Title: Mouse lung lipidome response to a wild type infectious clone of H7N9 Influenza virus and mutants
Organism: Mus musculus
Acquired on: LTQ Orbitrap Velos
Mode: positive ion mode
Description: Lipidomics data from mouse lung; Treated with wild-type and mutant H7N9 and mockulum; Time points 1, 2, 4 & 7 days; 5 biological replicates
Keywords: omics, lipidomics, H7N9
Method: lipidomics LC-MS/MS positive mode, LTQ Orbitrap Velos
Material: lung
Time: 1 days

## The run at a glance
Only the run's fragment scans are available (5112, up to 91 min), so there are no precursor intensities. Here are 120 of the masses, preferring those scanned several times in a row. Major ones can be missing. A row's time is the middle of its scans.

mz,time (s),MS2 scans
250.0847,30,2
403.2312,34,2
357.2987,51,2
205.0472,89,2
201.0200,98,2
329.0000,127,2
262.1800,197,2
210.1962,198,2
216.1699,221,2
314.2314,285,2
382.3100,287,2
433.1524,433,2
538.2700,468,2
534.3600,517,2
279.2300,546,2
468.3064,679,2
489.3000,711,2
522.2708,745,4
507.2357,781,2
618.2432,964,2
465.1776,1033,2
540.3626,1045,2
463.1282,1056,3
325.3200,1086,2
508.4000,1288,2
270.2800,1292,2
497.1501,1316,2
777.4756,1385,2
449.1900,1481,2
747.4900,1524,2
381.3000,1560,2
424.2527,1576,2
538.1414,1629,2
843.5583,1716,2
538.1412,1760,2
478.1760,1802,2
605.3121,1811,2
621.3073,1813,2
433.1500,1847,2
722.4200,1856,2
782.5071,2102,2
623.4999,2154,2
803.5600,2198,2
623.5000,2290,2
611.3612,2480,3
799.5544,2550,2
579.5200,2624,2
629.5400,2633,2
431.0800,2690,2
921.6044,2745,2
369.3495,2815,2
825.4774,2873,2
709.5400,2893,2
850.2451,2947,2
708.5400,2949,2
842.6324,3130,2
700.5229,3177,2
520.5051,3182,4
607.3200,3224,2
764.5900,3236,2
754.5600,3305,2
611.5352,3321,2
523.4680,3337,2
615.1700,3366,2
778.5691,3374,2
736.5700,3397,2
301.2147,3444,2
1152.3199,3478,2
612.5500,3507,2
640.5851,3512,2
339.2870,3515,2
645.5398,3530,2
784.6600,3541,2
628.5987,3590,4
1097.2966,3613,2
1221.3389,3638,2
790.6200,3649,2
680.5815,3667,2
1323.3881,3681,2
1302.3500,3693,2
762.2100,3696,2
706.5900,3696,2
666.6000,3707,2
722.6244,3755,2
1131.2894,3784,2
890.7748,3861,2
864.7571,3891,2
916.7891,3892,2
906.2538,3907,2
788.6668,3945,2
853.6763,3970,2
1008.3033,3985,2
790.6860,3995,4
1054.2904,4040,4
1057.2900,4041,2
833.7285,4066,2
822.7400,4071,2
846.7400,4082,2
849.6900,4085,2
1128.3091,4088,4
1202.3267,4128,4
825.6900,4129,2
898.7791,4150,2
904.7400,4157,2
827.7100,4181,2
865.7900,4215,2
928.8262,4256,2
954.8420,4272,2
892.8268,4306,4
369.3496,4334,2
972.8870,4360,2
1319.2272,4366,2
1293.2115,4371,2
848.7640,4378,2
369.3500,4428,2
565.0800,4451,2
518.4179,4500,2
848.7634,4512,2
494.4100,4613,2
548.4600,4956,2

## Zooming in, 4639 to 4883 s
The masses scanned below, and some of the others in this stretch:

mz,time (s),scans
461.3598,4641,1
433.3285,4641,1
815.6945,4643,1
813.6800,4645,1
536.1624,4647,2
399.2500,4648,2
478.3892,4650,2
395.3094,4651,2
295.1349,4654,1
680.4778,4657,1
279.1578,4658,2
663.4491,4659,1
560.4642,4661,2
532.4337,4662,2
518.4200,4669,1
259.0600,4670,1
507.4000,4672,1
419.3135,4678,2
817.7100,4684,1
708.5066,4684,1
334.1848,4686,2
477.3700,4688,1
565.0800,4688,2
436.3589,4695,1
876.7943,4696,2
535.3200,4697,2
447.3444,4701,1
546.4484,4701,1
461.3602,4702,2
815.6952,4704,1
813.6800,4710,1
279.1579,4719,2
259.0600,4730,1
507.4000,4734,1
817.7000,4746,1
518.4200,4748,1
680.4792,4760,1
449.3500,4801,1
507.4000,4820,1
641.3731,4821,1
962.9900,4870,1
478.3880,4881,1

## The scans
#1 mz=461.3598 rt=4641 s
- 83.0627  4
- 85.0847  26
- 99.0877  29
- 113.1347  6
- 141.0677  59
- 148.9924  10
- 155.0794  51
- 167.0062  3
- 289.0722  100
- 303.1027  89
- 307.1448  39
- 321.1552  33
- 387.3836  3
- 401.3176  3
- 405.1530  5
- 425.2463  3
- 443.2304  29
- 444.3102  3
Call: The ion is C29H49O4+. A better scan would help confirm this. Much of the strong signal is not assigned to this ion.

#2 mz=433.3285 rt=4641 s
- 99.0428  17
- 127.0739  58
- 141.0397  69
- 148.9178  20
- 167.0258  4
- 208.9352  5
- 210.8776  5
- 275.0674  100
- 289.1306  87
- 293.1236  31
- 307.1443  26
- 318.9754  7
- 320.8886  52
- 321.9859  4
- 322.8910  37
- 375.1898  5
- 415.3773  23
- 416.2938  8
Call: Tentative composition C27H45O4+. Much of the strong signal is not assigned to this ion.

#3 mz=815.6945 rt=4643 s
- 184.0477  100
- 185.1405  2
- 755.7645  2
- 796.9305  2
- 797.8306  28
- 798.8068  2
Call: Tentative composition C47H96N2O6P+.

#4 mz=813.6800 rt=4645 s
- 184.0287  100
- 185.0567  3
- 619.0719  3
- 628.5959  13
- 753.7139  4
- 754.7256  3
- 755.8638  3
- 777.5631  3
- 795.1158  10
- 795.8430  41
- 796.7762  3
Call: Tentative composition C47H94N2O6P+. A better scan would help confirm this.

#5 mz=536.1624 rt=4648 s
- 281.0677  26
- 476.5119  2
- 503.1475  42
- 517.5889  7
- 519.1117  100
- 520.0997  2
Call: Likely siloxane background ion. A better scan would help confirm this. (p = 0.93)

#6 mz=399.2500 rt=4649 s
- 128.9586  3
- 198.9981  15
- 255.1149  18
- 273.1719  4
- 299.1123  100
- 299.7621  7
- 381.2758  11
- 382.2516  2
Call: The ion is C18H40O7P+. A better scan would help confirm this. Much of the strong signal is not assigned to this ion.

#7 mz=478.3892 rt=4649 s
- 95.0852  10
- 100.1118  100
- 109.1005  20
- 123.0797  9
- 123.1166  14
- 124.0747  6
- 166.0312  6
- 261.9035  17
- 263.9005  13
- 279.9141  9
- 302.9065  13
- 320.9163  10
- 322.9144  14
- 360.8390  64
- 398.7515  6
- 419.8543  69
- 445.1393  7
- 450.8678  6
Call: By mass alone: 123.1166 C9H15+, 109.1005 C8H13+, 100.1118 C6H14N+, 95.0852 C7H11+.

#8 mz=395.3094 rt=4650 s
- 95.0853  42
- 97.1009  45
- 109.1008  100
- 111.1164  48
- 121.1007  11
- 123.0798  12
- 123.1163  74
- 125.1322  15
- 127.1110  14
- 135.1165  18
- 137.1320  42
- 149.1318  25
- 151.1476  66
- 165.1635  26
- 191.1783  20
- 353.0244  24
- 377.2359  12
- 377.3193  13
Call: Tentative formulas, best first: C19H43N2O6+, score 0.11. By mass alone: 165.1635 C12H21+, 151.1476 C11H19+, 149.1318 C11H17+, 137.1320 C10H17+, 135.1165 C10H15+, 125.1322 C9H17+, 123.1163 C9H15+, 121.1007 C9H13+, 111.1164 C8H15+, 109.1008 C8H13+, 97.1009 C7H13+, 95.0853 C7H11+.

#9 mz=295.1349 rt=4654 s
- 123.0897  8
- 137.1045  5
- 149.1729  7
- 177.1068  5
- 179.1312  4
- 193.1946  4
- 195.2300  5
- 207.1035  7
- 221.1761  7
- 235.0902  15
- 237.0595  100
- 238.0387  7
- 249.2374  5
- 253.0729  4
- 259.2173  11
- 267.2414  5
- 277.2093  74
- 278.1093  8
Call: Likely siloxane background ion. A better scan would help confirm this. (p = 0.93)

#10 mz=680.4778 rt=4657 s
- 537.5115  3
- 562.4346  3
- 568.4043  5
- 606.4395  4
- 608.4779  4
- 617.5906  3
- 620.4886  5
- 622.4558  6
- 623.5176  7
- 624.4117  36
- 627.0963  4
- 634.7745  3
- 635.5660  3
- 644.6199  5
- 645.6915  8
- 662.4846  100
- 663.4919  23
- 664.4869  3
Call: Tentative composition C42H67NO4P+. This ion alone may not settle the call. Much of the strong signal is not assigned to this ion.

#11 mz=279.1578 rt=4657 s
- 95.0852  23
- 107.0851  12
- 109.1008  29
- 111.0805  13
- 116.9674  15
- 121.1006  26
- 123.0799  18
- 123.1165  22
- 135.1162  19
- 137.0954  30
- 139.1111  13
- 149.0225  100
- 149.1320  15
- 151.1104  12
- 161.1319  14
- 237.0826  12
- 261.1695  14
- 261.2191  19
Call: C16H23O4+; most likely C16H22O4 as [M+H]+. No structure assigned. (p = 1.00).
Possible structures for C16H22O4 [M+H]+ (probability):
  Dibutyl phthalate, CCCCOC(=O)c1ccccc1C(=O)OCCCC (0.22)
  Diisobutyl phthalate, CC(C)COC(=O)c1ccccc1C(=O)OCC(C)C (0.10)
  MEHP, CCCCC(CC)COC(=O)c1ccccc1C(=O)O (0.09)
  Octyl hydrogen phthalate, CCCCCCCCOC(=O)c1ccccc1C(=O)O (0.05)
  something else (0.54)
Peaks:
  95.0852 = C7H11+
  107.0851 = C8H11+
  109.1008 = C8H13+
  111.0805 = C7H11O+
  121.1006 = C9H13+
  123.0799 = C8H11O+
  123.1165 = C9H15+
  135.1162 = C10H15+
  137.0954 = C9H13O+
  139.1111 = C9H15O+
  149.0225 = C8H5O3+
  149.1320 = C11H17+
  151.1104 = C10H15O+
  161.1319 = C12H17+

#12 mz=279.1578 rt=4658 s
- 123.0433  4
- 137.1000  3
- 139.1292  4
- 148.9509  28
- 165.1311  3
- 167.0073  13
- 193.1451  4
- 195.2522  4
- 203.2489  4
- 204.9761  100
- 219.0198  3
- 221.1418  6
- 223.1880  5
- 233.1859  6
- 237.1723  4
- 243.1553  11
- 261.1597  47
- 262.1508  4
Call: Tentative composition C16H23O4+. A better scan would help confirm this. Much of the strong signal is not assigned to this ion.

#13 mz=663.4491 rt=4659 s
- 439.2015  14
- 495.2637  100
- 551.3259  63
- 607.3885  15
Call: Likely Tris(2,4-di-tert-butylphenyl)phosphate, CC(C)(C)c1ccc(OP(=O)(Oc2ccc(C(C)(C)C)cc2C(C)(C)C)Oc2ccc(C(C)(C)C)cc2C(C)(C)C)c(C(C)(C)C)c1 (C42H63O4P, [M+H]+). (p = 0.80).
Possible structures for C42H63O4P [M+H]+ (probability):
  Tris(2,4-di-tert-butylphenyl)phosphate, CC(C)(C)c1ccc(OP(=O)(Oc2ccc(C(C)(C)C)cc2C(C)(C)C)Oc2ccc(C(C)(C)C)cc2C(C)(C)C)c(C(C)(C)C)c1 (0.80)
  tris(3,5-ditert-butylphenyl) phosphate, CC(C)(C)c1cc(OP(=O)(Oc2cc(C(C)(C)C)cc(C(C)(C)C)c2)Oc2cc(C(C)(C)C)cc(C(C)(C)C)c2)cc(C(C)(C)C)c1 (0.04)
  something else (0.16)
Peaks:
  439.2015 = C26H32O4P+
  495.2637 = C30H40O4P+
  551.3259 = C34H48O4P+
  607.3885 = C38H56O4P+ (loss of C4H8)

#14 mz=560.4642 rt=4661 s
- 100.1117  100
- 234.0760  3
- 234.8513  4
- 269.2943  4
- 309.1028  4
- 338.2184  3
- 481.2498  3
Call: Tentative composition C35H62NO4+. (p = 0.86).
Peaks:
  100.1117 = C6H14N+

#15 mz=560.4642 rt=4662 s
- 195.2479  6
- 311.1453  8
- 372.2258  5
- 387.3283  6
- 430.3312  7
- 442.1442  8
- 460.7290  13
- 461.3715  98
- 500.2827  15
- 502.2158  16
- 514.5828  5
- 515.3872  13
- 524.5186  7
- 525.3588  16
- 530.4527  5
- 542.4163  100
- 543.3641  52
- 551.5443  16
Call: Tentative composition C35H62NO4+. A better scan would help confirm this. Much of the strong signal is not assigned to this ion.

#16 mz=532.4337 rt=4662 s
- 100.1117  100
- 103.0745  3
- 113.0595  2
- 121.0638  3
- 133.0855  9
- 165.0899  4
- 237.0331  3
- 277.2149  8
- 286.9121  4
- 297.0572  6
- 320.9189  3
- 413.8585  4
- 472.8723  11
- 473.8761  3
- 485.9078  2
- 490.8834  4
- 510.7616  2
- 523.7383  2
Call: Tentative composition C33H58NO4+. A better scan would help confirm this. (p = 0.74).
Peaks:
  100.1117 = C6H14N+
  277.2149 = C18H29O2+

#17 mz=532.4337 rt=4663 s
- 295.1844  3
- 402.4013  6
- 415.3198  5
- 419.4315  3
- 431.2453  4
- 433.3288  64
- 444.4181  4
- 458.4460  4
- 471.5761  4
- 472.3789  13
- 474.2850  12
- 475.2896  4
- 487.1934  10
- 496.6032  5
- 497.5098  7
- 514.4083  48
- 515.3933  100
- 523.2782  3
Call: Tentative composition C33H58NO4+.

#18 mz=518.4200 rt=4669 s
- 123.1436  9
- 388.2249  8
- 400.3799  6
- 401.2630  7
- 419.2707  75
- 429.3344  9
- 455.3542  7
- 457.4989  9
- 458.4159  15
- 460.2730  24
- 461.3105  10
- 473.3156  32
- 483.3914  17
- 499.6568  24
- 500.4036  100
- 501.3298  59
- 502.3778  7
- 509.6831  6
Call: Tentative composition C32H56NO4+. A better scan would help confirm this.

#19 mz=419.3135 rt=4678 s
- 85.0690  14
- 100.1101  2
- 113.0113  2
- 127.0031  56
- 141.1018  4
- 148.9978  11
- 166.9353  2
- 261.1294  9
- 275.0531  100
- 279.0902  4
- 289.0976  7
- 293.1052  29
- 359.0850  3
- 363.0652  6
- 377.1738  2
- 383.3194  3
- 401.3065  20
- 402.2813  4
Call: The ion is C26H43O4+. A better scan would help confirm this. Much of the strong signal is not assigned to this ion.

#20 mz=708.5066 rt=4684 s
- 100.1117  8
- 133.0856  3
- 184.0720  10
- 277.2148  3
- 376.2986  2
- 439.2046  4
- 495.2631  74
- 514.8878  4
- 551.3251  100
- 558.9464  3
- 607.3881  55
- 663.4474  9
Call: Tentative formulas, best first: C37H76NO7P2+, score 0.33. By mass alone: 100.1117 C6H14N+.

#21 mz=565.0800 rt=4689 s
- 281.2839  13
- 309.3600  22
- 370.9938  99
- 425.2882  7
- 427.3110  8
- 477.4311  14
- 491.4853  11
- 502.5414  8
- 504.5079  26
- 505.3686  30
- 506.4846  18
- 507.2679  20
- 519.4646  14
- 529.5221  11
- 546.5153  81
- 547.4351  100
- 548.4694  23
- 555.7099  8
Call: Tentative composition C16H27N2O16P2+. A better scan would help confirm this.

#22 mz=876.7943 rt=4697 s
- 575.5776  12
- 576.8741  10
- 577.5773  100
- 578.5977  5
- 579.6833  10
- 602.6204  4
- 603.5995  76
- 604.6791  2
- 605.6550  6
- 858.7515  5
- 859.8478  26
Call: The ion is C55H106NO6+. A better scan would help confirm this.

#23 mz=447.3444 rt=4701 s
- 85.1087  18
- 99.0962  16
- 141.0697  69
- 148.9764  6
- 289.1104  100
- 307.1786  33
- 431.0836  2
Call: Tentative composition C28H47O4+. A better scan would help confirm this. Much of the strong signal is not assigned to this ion.

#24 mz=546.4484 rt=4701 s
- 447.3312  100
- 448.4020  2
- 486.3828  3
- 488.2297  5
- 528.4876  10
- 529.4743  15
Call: Tentative composition C34H60NO4+. A better scan would help confirm this. (p = 0.72).
Peaks:
  447.3312 = C27H45NO4+•

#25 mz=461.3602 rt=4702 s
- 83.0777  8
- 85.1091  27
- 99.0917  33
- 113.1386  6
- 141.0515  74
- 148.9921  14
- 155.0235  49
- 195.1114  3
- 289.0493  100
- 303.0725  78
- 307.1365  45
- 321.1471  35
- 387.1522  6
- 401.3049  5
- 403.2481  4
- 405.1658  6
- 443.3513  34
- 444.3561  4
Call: The ion is C29H49O4+. A better scan would help confirm this. Much of the strong signal is not assigned to this ion.

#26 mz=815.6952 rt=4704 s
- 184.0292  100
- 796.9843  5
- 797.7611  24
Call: Tentative composition C47H96N2O6P+.

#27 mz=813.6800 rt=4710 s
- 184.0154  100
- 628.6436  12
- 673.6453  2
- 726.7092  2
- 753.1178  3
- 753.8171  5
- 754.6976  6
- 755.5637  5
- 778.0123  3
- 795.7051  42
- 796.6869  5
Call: Tentative composition C47H94N2O6P+. A better scan would help confirm this. (p = 0.79).
Peaks:
  184.0154 = C7H7NO3P+

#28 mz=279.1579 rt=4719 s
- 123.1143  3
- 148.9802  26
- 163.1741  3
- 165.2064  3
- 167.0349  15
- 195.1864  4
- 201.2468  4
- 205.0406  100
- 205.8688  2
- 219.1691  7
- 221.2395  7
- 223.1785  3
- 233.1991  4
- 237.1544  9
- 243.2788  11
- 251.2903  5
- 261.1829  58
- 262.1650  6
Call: The ion is C16H23O4+. A better scan would help confirm this. Much of the strong signal is not assigned to this ion.

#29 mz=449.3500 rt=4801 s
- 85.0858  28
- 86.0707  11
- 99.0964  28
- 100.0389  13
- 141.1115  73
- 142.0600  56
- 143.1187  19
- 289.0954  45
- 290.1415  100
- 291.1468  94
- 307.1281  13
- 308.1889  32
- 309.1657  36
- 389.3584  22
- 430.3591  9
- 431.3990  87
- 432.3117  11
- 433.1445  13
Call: By mass alone: 142.0600 C5H8N3O2+, 100.0389 C4H6NO2+, 86.0707 C3H8N3+.

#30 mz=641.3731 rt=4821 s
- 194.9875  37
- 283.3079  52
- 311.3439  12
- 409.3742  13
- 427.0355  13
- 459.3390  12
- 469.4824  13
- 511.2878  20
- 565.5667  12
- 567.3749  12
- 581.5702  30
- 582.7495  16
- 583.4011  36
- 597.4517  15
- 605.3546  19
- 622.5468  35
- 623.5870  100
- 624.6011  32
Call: Precursor loses 2 H2O to 605.3546, C2H2O3 to 567.3749.

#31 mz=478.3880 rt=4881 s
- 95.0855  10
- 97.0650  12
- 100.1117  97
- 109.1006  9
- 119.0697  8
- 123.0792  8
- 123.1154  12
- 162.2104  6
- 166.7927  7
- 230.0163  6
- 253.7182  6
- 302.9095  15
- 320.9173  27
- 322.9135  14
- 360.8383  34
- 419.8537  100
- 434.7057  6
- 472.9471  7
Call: By mass alone: 119.0697 C5H11O3+, 109.1006 C8H13+, 100.1117 C6H14N+, 97.0650 C6H9O+, 95.0855 C7H11+.

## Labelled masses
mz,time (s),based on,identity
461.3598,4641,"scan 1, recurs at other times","probably C29H49O4+ (the spectrum may be mixed) (perhaps background, or a peak's tail)"
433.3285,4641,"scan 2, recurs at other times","tentatively C27H45O4+ (the spectrum may be mixed) (perhaps background, or a peak's tail)"
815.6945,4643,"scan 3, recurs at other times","tentatively C47H96N2O6P+ (perhaps background, or a peak's tail)"
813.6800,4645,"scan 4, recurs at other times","tentatively C47H94N2O6P+ (perhaps background, or a peak's tail)"
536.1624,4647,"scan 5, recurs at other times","probably a siloxane background ion (perhaps background, or a peak's tail)"
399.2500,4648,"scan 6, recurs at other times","probably C18H40O7P+ (the spectrum may be mixed) (perhaps background, or a peak's tail)"
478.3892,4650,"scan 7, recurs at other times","not assigned (perhaps background, or a peak's tail)"
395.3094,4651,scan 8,not assigned
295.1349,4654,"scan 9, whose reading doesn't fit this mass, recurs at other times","not assigned (perhaps background, or a peak's tail)"
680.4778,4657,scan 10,tentatively C42H67NO4P+ (the spectrum may be mixed)
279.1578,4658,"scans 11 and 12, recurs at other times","probably C16H22O4 [M+H]+ (perhaps background, or a peak's tail)"
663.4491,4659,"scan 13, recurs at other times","likely Tris(2,4-di-tert-butylphenyl)phosphate, C42H63O4P [M+H]+, usually a lab contaminant (perhaps background, or a peak's tail)"
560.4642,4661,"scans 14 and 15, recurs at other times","tentatively C35H62NO4+ (perhaps background, or a peak's tail)"
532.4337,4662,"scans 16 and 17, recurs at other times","tentatively C33H58NO4+ (perhaps background, or a peak's tail)"
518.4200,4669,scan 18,tentatively C32H56NO4+
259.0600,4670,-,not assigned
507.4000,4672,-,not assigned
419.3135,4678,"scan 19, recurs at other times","probably C26H43O4+ (the spectrum may be mixed) (perhaps background, or a peak's tail)"
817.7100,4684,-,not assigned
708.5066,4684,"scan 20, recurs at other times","not assigned (perhaps background, or a peak's tail)"
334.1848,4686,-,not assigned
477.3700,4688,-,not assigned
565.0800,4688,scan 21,tentatively C16H27N2O16P2+
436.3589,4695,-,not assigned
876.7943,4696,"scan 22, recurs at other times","probably C55H106NO6+ (perhaps background, or a peak's tail)"
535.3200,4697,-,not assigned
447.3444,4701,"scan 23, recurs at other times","tentatively C28H47O4+ (the spectrum may be mixed) (perhaps background, or a peak's tail)"
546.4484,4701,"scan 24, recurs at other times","tentatively C34H60NO4+ (perhaps background, or a peak's tail)"
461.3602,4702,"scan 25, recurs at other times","probably C29H49O4+ (the spectrum may be mixed) (perhaps background, or a peak's tail)"
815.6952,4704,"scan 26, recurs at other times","tentatively C47H96N2O6P+ (perhaps background, or a peak's tail)"
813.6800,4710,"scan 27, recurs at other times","tentatively C47H94N2O6P+ (perhaps background, or a peak's tail)"
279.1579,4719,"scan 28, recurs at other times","probably C16H23O4+ (the spectrum may be mixed) (perhaps background, or a peak's tail)"
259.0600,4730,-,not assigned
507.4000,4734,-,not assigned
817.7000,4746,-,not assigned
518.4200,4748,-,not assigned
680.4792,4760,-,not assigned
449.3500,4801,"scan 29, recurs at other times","not assigned (perhaps background, or a peak's tail)"
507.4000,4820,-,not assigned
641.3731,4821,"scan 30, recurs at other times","not assigned (perhaps background, or a peak's tail)"
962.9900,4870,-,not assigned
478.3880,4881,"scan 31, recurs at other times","not assigned (perhaps background, or a peak's tail)"